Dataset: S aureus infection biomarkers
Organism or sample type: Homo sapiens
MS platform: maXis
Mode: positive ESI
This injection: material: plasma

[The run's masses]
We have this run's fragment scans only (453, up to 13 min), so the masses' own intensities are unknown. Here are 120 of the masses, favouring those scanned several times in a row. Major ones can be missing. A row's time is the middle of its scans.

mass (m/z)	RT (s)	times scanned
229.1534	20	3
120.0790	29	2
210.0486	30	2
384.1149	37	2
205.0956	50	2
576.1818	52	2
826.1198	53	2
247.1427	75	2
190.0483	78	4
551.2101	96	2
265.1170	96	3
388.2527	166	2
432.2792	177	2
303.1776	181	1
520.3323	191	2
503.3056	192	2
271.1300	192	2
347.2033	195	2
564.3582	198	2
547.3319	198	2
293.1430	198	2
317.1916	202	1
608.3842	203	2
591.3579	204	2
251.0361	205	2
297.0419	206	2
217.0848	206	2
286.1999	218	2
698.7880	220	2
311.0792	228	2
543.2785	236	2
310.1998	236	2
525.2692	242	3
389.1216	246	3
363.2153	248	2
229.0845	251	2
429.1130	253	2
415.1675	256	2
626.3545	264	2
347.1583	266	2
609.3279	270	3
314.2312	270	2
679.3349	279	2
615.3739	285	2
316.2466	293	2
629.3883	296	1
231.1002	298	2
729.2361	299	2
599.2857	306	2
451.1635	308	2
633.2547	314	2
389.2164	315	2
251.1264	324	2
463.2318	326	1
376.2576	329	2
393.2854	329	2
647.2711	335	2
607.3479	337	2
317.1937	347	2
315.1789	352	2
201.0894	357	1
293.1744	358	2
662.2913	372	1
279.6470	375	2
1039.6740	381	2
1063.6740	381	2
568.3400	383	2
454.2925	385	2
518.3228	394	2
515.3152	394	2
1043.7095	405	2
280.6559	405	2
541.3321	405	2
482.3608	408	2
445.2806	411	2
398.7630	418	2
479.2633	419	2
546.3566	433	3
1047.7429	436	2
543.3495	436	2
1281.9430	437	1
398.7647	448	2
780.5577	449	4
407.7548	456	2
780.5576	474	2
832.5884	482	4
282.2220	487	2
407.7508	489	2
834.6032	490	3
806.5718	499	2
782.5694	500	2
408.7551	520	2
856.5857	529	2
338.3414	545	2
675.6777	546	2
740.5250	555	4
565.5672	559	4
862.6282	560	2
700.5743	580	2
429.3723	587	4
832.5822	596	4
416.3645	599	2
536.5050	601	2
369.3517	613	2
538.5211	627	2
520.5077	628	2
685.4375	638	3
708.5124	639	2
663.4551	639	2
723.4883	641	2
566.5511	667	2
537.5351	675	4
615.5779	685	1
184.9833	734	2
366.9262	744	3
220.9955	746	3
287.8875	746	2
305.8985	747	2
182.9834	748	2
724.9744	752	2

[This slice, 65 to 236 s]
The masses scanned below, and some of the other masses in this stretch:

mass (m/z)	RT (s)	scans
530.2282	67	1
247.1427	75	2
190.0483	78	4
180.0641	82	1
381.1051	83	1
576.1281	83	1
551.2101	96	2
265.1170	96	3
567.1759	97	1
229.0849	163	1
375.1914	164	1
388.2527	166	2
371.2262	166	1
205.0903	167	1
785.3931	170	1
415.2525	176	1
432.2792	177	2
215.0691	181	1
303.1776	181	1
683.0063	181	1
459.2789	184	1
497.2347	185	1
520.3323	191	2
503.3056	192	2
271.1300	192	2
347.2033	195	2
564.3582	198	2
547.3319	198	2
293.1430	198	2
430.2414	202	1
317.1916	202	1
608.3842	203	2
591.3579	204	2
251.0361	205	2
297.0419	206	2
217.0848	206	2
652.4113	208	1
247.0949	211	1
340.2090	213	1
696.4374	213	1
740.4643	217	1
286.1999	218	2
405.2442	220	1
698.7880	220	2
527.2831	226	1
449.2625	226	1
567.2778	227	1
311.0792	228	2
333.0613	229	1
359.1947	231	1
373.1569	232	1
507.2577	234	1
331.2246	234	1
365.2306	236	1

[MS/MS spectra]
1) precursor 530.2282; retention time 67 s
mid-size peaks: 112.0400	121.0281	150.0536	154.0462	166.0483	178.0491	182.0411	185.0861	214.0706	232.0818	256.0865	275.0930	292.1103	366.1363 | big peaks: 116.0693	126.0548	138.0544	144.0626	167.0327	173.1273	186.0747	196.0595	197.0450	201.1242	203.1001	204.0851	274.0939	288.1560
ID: Small ions: 116.0693 C5H10NO2+, 112.0400 C5H6NO2+.

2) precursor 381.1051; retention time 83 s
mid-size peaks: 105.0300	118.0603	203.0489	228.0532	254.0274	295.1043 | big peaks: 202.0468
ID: Ion formula C18H18N2NaO6+; adduct and structure open. Likely class: Benzene and substituted derivatives.
Assigned peaks: m/z 118.0603 C6H9NNa+

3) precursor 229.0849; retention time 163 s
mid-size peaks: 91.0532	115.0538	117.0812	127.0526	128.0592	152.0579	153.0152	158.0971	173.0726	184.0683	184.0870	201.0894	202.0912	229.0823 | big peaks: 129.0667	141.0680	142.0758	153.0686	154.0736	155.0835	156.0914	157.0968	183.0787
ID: Ion formula C14H13O3+; adduct and structure open.
Assigned peaks: m/z 91.0532 C7H7+; m/z 115.0538 C9H7+; m/z 127.0526 C10H7+; m/z 141.0680 C11H9+ (loss of C3H4O3); m/z 153.0686 C12H9+ (loss of C2H4O3); m/z 155.0835 C12H11+ (loss of C2H2O3); m/z 183.0787 C13H11O+ (loss of CH2O2); m/z 201.0894 C13H13O2+ (loss of CO); m/z 229.0823 C14H13O3+ precursor

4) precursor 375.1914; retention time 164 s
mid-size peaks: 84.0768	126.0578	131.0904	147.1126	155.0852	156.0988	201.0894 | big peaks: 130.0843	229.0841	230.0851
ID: Best ion formula, uncertain: C20H27N2O5+.
Assigned peaks: m/z 130.0843 C6H12NO2+; m/z 147.1126 C6H15N2O2+; m/z 155.0852 C12H11+; m/z 156.0988 C8H14NO2+; m/z 201.0894 C13H13O2+; m/z 229.0841 C14H13O3+

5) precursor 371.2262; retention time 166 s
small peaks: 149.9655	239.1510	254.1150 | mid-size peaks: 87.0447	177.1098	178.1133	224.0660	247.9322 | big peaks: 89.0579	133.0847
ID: Best structure, with high confidence: Octaethylene glycol, OCCOCCOCCOCCOCCOCCOCCOCCO (C16H34O9, [M+H]+). Likely class: Organooxygen compounds.
Candidates for C16H34O9 [M+H]+, with the chance of each: Octaethylene glycol, OCCOCCOCCOCCOCCOCCOCCOCCO, p=91%; other, p=9%
Assigned peaks: m/z 87.0447 C4H7O2+; m/z 89.0579 C4H9O2+ (*CCOCCO); m/z 133.0847 C6H13O3+ (*CCOCCOCCO); m/z 177.1098 C8H17O4+ (*CCOCCOCCOCCO)

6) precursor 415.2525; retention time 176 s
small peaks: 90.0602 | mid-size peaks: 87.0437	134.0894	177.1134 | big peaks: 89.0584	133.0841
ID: Best structure, with high confidence: Nonaethylene glycol, OCCOCCOCCOCCOCCOCCOCCOCCOCCO (C18H38O10, [M+H]+). Likely class: Organooxygen compounds.
Candidates for C18H38O10 [M+H]+, with the chance of each: Nonaethylene glycol, OCCOCCOCCOCCOCCOCCOCCOCCOCCO, p=90%; other, p=10%
Assigned peaks: m/z 87.0437 C4H7O2+; m/z 89.0584 C4H9O2+ (*CCOCCO); m/z 133.0841 C6H13O3+ (*CCOCCOCCO)

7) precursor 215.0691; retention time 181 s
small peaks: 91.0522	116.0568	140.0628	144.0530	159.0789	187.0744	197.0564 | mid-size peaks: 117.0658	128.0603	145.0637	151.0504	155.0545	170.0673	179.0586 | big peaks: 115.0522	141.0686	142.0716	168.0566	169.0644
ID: Ion C13H11O3+, likely [M+H]+ of C13H10O3; structure open.
Candidates for C13H10O3 [M+H]+, with the chance of each: 3-Phenoxybenzoic acid, O=C(O)c1cccc(Oc2ccccc2)c1, p=23%; other, p=77%
Assigned peaks: m/z 91.0522 C7H7+; m/z 115.0522 C9H7+; m/z 141.0686 C11H9+ (loss of C2H2O3); m/z 145.0637 C10H9O+ (loss of C3H2O2); m/z 159.0789 C11H11O+ (loss of C2O2); m/z 169.0644 C12H9O+ (loss of CH2O2); m/z 187.0744 C12H11O2+ (loss of CO); m/z 197.0564 C13H9O2+ (loss of H2O)

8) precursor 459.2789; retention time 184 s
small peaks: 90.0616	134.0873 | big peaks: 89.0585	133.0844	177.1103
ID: [M+H]+ of C20H42O11. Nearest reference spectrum decaethylene glycol, OCCOCCOCCOCCOCCOCCOCCOCCOCCOCCO; the fit is partial, so an isomer is as likely. Class: Organic oxygen compounds > Organooxygen compounds.
Assigned peaks: m/z 89.0585 C4H9O2+; m/z 133.0844 C6H13O3+; m/z 177.1103 C8H17O4+

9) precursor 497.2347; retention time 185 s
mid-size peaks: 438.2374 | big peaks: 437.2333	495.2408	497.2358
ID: Elutes with scan 8, and together they fit one molecule, C20H42O11, as [M+H]+ there and [M+K]+ here. So this ion is probably C20H42KO11+.

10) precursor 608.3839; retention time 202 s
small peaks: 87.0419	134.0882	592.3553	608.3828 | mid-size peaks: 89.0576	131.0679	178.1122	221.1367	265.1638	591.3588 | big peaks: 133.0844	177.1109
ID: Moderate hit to HO-PEG13-OH, OCCOCCOCCOCCOCCOCCOCCOCCOCCOCCOCCOCCOCCO; C26H54O14 as [M+NH4]+. The formula is firmer than the structure.
Assigned peaks: m/z 87.0419 C4H7O2+; m/z 89.0576 C4H9O2+; m/z 133.0844 C6H13O3+; m/z 177.1109 C8H17O4+; m/z 221.1367 C10H21O5+; m/z 265.1638 C12H25O6+; m/z 592.3553 C25H54NO14+ (loss of CH4); m/z 608.3828 C26H58NO14+ precursor

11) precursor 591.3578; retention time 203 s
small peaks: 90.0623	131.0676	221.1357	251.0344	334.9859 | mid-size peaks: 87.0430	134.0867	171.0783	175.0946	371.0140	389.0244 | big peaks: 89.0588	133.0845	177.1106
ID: Comes out with scan 10, and together they fit one molecule, C26H54O14, as [M+NH4]+ there and [M+H]+ here. C26H54O14, [M+H]+: HO-PEG13-OH or an isomer (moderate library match). C(COCCOCCOCCOCCOCCOCCOCCOCCO)OCCOCCOCCOCCO.
Assigned peaks: m/z 87.0430 C4H7O2+; m/z 89.0588 C4H9O2+; m/z 131.0676 C6H11O3+; m/z 133.0845 C6H13O3+; m/z 175.0946 C8H15O4+; m/z 177.1106 C8H17O4+; m/z 221.1357 C10H21O5+

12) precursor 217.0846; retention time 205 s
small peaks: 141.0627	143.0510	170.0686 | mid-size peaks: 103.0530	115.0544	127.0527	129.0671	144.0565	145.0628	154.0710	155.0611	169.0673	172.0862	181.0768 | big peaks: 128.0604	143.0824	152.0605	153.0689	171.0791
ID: Ion C13H13O3+, likely [M+H]+ of C13H12O3; structure open. Likely class: Naphthalenes.
Assigned peaks: m/z 103.0530 C8H7+; m/z 115.0544 C9H7+; m/z 127.0527 C10H7+ (loss of C3H6O3); m/z 129.0671 C10H9+ (loss of C3H4O3); m/z 143.0824 C11H11+ (loss of C2H2O3); m/z 153.0689 C12H9+ (loss of CH2O2 + H2O); m/z 171.0791 C12H11O+ (loss of CH2O2)

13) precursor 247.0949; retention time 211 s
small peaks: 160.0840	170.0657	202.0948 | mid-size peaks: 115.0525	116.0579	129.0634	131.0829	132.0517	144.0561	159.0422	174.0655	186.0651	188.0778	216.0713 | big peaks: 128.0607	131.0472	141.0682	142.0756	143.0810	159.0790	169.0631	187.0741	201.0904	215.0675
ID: Ion formula C14H15O4+; adduct and structure open.
Assigned peaks: m/z 115.0525 C9H7+; m/z 131.0472 C9H7O+; m/z 131.0829 C10H11+; m/z 141.0682 C11H9+; m/z 159.0422 C10H7O2+ (loss of C4H8O2); m/z 159.0790 C11H11O+ (loss of C3H4O3); m/z 169.0631 C12H9O+ (loss of C2H6O3); m/z 187.0741 C12H11O2+ (loss of C2H4O2); m/z 201.0904 C13H13O2+ (loss of CH2O2); m/z 215.0675 C13H11O3+ (loss of CH4O)

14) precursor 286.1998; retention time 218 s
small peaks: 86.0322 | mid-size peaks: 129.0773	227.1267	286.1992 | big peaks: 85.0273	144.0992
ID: Ion formula C15H28NO4+; adduct and structure open.
Assigned peaks: m/z 85.0273 C4H5O2+; m/z 144.0992 C7H14NO2+; m/z 227.1267 C12H19O4+ (loss of C3H9N); m/z 286.1992 C15H28NO4+ precursor

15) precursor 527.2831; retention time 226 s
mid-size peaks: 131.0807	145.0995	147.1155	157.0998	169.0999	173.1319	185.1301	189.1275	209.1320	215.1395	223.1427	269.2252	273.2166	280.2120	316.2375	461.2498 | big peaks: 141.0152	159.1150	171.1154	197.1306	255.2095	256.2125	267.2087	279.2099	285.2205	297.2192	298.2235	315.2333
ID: Ion C27H43O10+, likely [M+H]+ of C27H42O10; structure open. Likely class: Steroids and steroid derivatives.
Assigned peaks: m/z 141.0152 C6H5O4+; m/z 145.0995 C11H13+; m/z 147.1155 C11H15+; m/z 157.0998 C12H13+; m/z 159.1150 C12H15+; m/z 169.0999 C13H13+; m/z 171.1154 C13H15+; m/z 173.1319 C13H17+; m/z 185.1301 C14H17+; m/z 189.1275 C13H17O+; m/z 197.1306 C15H17+; m/z 209.1320 C16H17+; m/z 215.1395 C15H19O+; m/z 255.2095 C19H27+; m/z 267.2087 C20H27+; m/z 269.2252 C20H29+; m/z 273.2166 C19H29O+; m/z 279.2099 C21H27+; m/z 285.2205 C20H29O+; m/z 297.2192 C21H29O+; m/z 461.2498 C26H37O7+

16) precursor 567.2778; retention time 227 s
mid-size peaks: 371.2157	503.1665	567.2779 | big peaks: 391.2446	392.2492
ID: Ion C27H44NaO11+, likely [M+Na]+ of C27H44O11; structure open.
Assigned peaks: m/z 371.2157 C21H32NaO4+; m/z 567.2779 C27H44NaO11+ precursor

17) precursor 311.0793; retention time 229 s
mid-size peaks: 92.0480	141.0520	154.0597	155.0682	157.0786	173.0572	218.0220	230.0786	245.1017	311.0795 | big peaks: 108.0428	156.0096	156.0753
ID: [M+H]+ of C12H14N4O4S, probably Sulfadimethoxine, COc1cc(NS(=O)(=O)c2ccc(N)cc2)nc(OC)n1. Likely class: Benzene and substituted derivatives.
Candidates for C12H14N4O4S [M+H]+, with the chance of each: Sulfadimethoxine, COc1cc(NS(=O)(=O)c2ccc(N)cc2)nc(OC)n1, p=79%; sulphamoprine, COc1cc(OC)nc(NS(=O)(=O)c2ccc(N)cc2)n1, p=9%; Sulfadoxine, COc1ncnc(NS(=O)(=O)c2ccc(N)cc2)c1OC, p=5%; other, p=7%
Assigned peaks: m/z 92.0480 C6H6N+ (*c1ccc(N)cc1); m/z 108.0428 C6H6NO+; m/z 154.0597 C6H8N3O2+ (*Nc1cc(OC)nc(OC)n1); m/z 155.0682 C8H11O3+; m/z 156.0096 C6H6NO2S+ (*S(=O)(=O)c1ccc(N)cc1); m/z 156.0753 C6H10N3O2+ (*Nc1cc(OC)nc(OC)n1); m/z 218.0220 C6H8N3O4S+ (*S(=O)(=O)Nc1cc(OC)nc(OC)n1); m/z 245.1017 C12H13N4O2+ (loss of H2O2S); m/z 311.0795 C12H15N4O4S+ precursor

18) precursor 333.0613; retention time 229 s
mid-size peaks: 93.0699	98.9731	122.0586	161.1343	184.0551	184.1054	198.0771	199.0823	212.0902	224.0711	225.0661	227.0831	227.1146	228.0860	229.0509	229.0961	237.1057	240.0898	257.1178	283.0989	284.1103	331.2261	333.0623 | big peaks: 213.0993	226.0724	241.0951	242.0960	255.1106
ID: Elutes with scan 17, and the two masses fit one molecule, C12H14N4O4S, as [M+H]+ there and [M+Na]+ here. [M+Na]+ of C12H14N4O4S, probably Sulfadimethoxine, COc1cc(NS(=O)(=O)c2ccc(N)cc2)nc(OC)n1. Likely class: Benzene and substituted derivatives. Another ion of the same compound would help confirm this.
Assigned peaks: m/z 93.0699 C7H9+; m/z 98.9731 H3O4S+; m/z 122.0586 C7H8NO+; m/z 212.0902 C10H14NO4+; m/z 213.0993 C11H14N2NaO+; m/z 224.0711 C11H14NO2S+; m/z 241.0951 C12H14N2NaO2+ (loss of N2O2S); m/z 333.0623 C12H14N4NaO4S+ precursor

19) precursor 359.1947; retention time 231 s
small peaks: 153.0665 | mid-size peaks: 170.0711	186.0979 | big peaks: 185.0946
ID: Best ion formula, uncertain: C20H27N2O4+.
Candidates for C20H26N2O4 [M+H]+, with the chance of each: COc1ccc2cc(C(C)C(=O)NCCCCC(N)C(=O)O)ccc2c1, p=10%; other, p=90%
Assigned peaks: m/z 185.0946 C13H13O+

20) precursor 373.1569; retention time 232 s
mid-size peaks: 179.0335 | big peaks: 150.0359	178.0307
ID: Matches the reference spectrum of Desacetyldiltiazem. Formula C20H24N2O3S, ion [M+H]+, structure COc1ccc(C2Sc3ccccc3N(CCN(C)C)C(=O)C2O)cc1.
Assigned peaks: m/z 150.0359 C8H8NS+; m/z 178.0307 C9H8NOS+

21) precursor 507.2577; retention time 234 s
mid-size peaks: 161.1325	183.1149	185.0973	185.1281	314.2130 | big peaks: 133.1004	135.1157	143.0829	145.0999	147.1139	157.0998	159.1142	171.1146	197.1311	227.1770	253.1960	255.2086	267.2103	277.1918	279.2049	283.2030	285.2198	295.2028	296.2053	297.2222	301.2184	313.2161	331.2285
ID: Ion formula C27H39O9+; adduct and structure open. Likely class: Steroids and steroid derivatives.
Candidates, with the chance of each: Cortolone-3-glucuronide, CC12CC(OC3OC(C(=O)O)C(O)C(O)C3O)CCC1CCC1C2C(=O)CC2(C)C1CCC2(O)C(O)CO as [M+H-2H2O]+, p=18%; CC12CCC(OC3OC(C(=O)O)C(O)C(O)C3O)CC1CCC1C2C(O)CC2(C)C1CCC2(O)C(=O)CO as [M+H-2H2O]+, p=11%; CC12CC(=O)C3C(CCC4CC(OC5OC(C(=O)O)C(O)C(O)C5O)CCC43C)C1CCC2C(=O)CO as [M+H-H2O]+, p=6%; CC12CC(=O)C3C(CCC4CC(O)CCC43C)C1CCC2C(=O)COC1OC(C(=O)O)C(O)C(O)C1O as [M+H-H2O]+, p=4%; other, p=61%
Assigned peaks: m/z 133.1004 C10H13+; m/z 135.1157 C10H15+; m/z 143.0829 C11H11+; m/z 145.0999 C11H13+; m/z 147.1139 C11H15+; m/z 157.0998 C12H13+; m/z 159.1142 C12H15+; m/z 161.1325 C12H17+; m/z 171.1146 C13H15+; m/z 183.1149 C14H15+; m/z 197.1311 C15H17+; m/z 227.1770 C17H23+; m/z 255.2086 C19H27+; m/z 267.2103 C20H27+; m/z 277.1918 C21H25+; m/z 283.2030 C20H27O+; m/z 285.2198 C20H29O+; m/z 295.2028 C21H27O+; m/z 297.2222 C21H29O+; m/z 313.2161 C21H29O2+

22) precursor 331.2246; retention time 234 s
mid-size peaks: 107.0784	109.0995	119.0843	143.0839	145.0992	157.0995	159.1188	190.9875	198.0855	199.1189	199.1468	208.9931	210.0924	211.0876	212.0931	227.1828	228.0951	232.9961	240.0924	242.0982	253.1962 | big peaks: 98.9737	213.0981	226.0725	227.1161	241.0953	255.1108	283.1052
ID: Best ion formula, uncertain: C21H31O3+. May be an in-source fragment. Much of the strong signal is not assigned to this ion.

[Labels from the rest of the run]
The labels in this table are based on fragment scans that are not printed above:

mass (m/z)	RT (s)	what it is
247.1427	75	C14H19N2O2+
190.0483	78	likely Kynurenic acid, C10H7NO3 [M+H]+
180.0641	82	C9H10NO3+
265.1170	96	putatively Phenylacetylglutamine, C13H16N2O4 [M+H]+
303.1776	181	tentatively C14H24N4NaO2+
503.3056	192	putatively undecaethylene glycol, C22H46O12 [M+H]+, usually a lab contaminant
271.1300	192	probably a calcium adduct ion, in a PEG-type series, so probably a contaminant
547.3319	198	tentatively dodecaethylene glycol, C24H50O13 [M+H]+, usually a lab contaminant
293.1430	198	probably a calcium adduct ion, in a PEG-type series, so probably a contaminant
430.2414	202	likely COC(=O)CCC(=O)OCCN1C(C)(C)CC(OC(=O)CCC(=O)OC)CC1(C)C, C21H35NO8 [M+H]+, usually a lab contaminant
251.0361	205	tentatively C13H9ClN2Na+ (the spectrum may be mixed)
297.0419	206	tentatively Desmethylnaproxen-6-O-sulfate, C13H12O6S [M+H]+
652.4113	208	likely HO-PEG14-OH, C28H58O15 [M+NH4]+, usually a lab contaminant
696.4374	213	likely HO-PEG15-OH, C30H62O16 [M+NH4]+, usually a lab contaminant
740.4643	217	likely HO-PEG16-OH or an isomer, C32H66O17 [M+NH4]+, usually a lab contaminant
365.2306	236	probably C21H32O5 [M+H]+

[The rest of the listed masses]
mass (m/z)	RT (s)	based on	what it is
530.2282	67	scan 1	not assigned
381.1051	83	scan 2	C18H18N2NaO6+
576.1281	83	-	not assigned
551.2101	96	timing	probably [2M+Na]+ of the molecule that gives 265.1170 (putatively Phenylacetylglutamine)
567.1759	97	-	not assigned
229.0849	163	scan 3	C14H13O3+
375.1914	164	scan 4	tentatively C20H27N2O5+
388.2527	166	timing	probably [M+NH4]+ of the molecule that gives 371.2262 (Octaethylene glycol), usually a lab contaminant
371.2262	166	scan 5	Octaethylene glycol, C16H34O9 [M+H]+, usually a lab contaminant
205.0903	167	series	likely a PEG-type polymer or detergent, one of a series with steps of C2H4O
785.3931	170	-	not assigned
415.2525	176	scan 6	Nonaethylene glycol, C18H38O10 [M+H]+, usually a lab contaminant
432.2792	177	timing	probably [M+NH4]+ of the molecule that gives 415.2525 (Nonaethylene glycol), usually a lab contaminant
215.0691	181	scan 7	probably C13H10O3 [M+H]+
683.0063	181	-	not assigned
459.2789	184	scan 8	tentatively decaethylene glycol or an isomer, C20H42O11 [M+H]+, usually a lab contaminant
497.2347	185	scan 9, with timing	probably [M+K]+ of the molecule that gives 459.2789 (tentatively decaethylene glycol or an isomer), usually a lab contaminant
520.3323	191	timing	probably [M+NH4]+ of the molecule that gives 503.3056 (putatively undecaethylene glycol), usually a lab contaminant
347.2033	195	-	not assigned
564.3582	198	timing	probably [M+NH4]+ of the molecule that gives 547.3319 (tentatively dodecaethylene glycol), usually a lab contaminant
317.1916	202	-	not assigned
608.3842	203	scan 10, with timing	probably [M+NH4]+ of the molecule that gives 591.3579 (tentatively HO-PEG13-OH or an isomer), usually a lab contaminant
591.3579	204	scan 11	tentatively HO-PEG13-OH or an isomer, C26H54O14 [M+H]+, usually a lab contaminant
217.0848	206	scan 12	probably C13H12O3 [M+H]+
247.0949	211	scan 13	C14H15O4+
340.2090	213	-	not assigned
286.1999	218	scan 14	C15H28NO4+
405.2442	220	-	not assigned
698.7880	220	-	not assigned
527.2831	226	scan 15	probably C27H42O10 [M+H]+
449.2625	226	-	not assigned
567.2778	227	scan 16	probably C27H44O11 [M+Na]+
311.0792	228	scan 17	likely Sulfadimethoxine, C12H14N4O4S [M+H]+, often an added standard
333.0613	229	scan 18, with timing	probably [M+Na]+ of the molecule that gives 311.0792 (likely Sulfadimethoxine), often an added standard
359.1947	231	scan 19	tentatively C20H27N2O4+
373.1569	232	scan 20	putatively Desacetyldiltiazem, C20H24N2O3S [M+H]+
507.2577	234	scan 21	C27H39O9+
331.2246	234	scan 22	tentatively C21H31O3+ (the spectrum may be mixed)

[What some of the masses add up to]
- At 96 s, 2 masses probably come from one molecule, putatively Phenylacetylglutamine (C13H16N2O4): 265.1170 [M+H]+ and 551.2101 [2M+Na]+.
- At 166 s, 2 masses probably come from one molecule, Octaethylene glycol (C16H34O9), usually a lab contaminant: 371.2262 [M+H]+ and 388.2527 [M+NH4]+.
- At 176 s, 2 masses probably come from one molecule, Nonaethylene glycol (C18H38O10), usually a lab contaminant: 415.2525 [M+H]+ and 432.2792 [M+NH4]+.
- At 184 s, 2 masses probably come from one molecule, tentatively decaethylene glycol or an isomer (C20H42O11), usually a lab contaminant: 459.2789 [M+H]+ and 497.2347 [M+K]+.
- At 192 s, 2 masses probably come from one molecule, putatively undecaethylene glycol (C22H46O12), usually a lab contaminant: 503.3056 [M+H]+ and 520.3323 [M+NH4]+.
- At 198 s, 2 masses probably come from one molecule, tentatively dodecaethylene glycol (C24H50O13), usually a lab contaminant: 547.3319 [M+H]+ and 564.3582 [M+NH4]+.
- At 204 s, 2 masses probably come from one molecule, tentatively HO-PEG13-OH or an isomer (C26H54O14), usually a lab contaminant: 591.3579 [M+H]+ and 608.3842 [M+NH4]+.
- At 228 s, 2 masses probably come from one molecule, likely Sulfadimethoxine (C12H14N4O4S), often an added standard: 311.0792 [M+H]+ and 333.0613 [M+Na]+.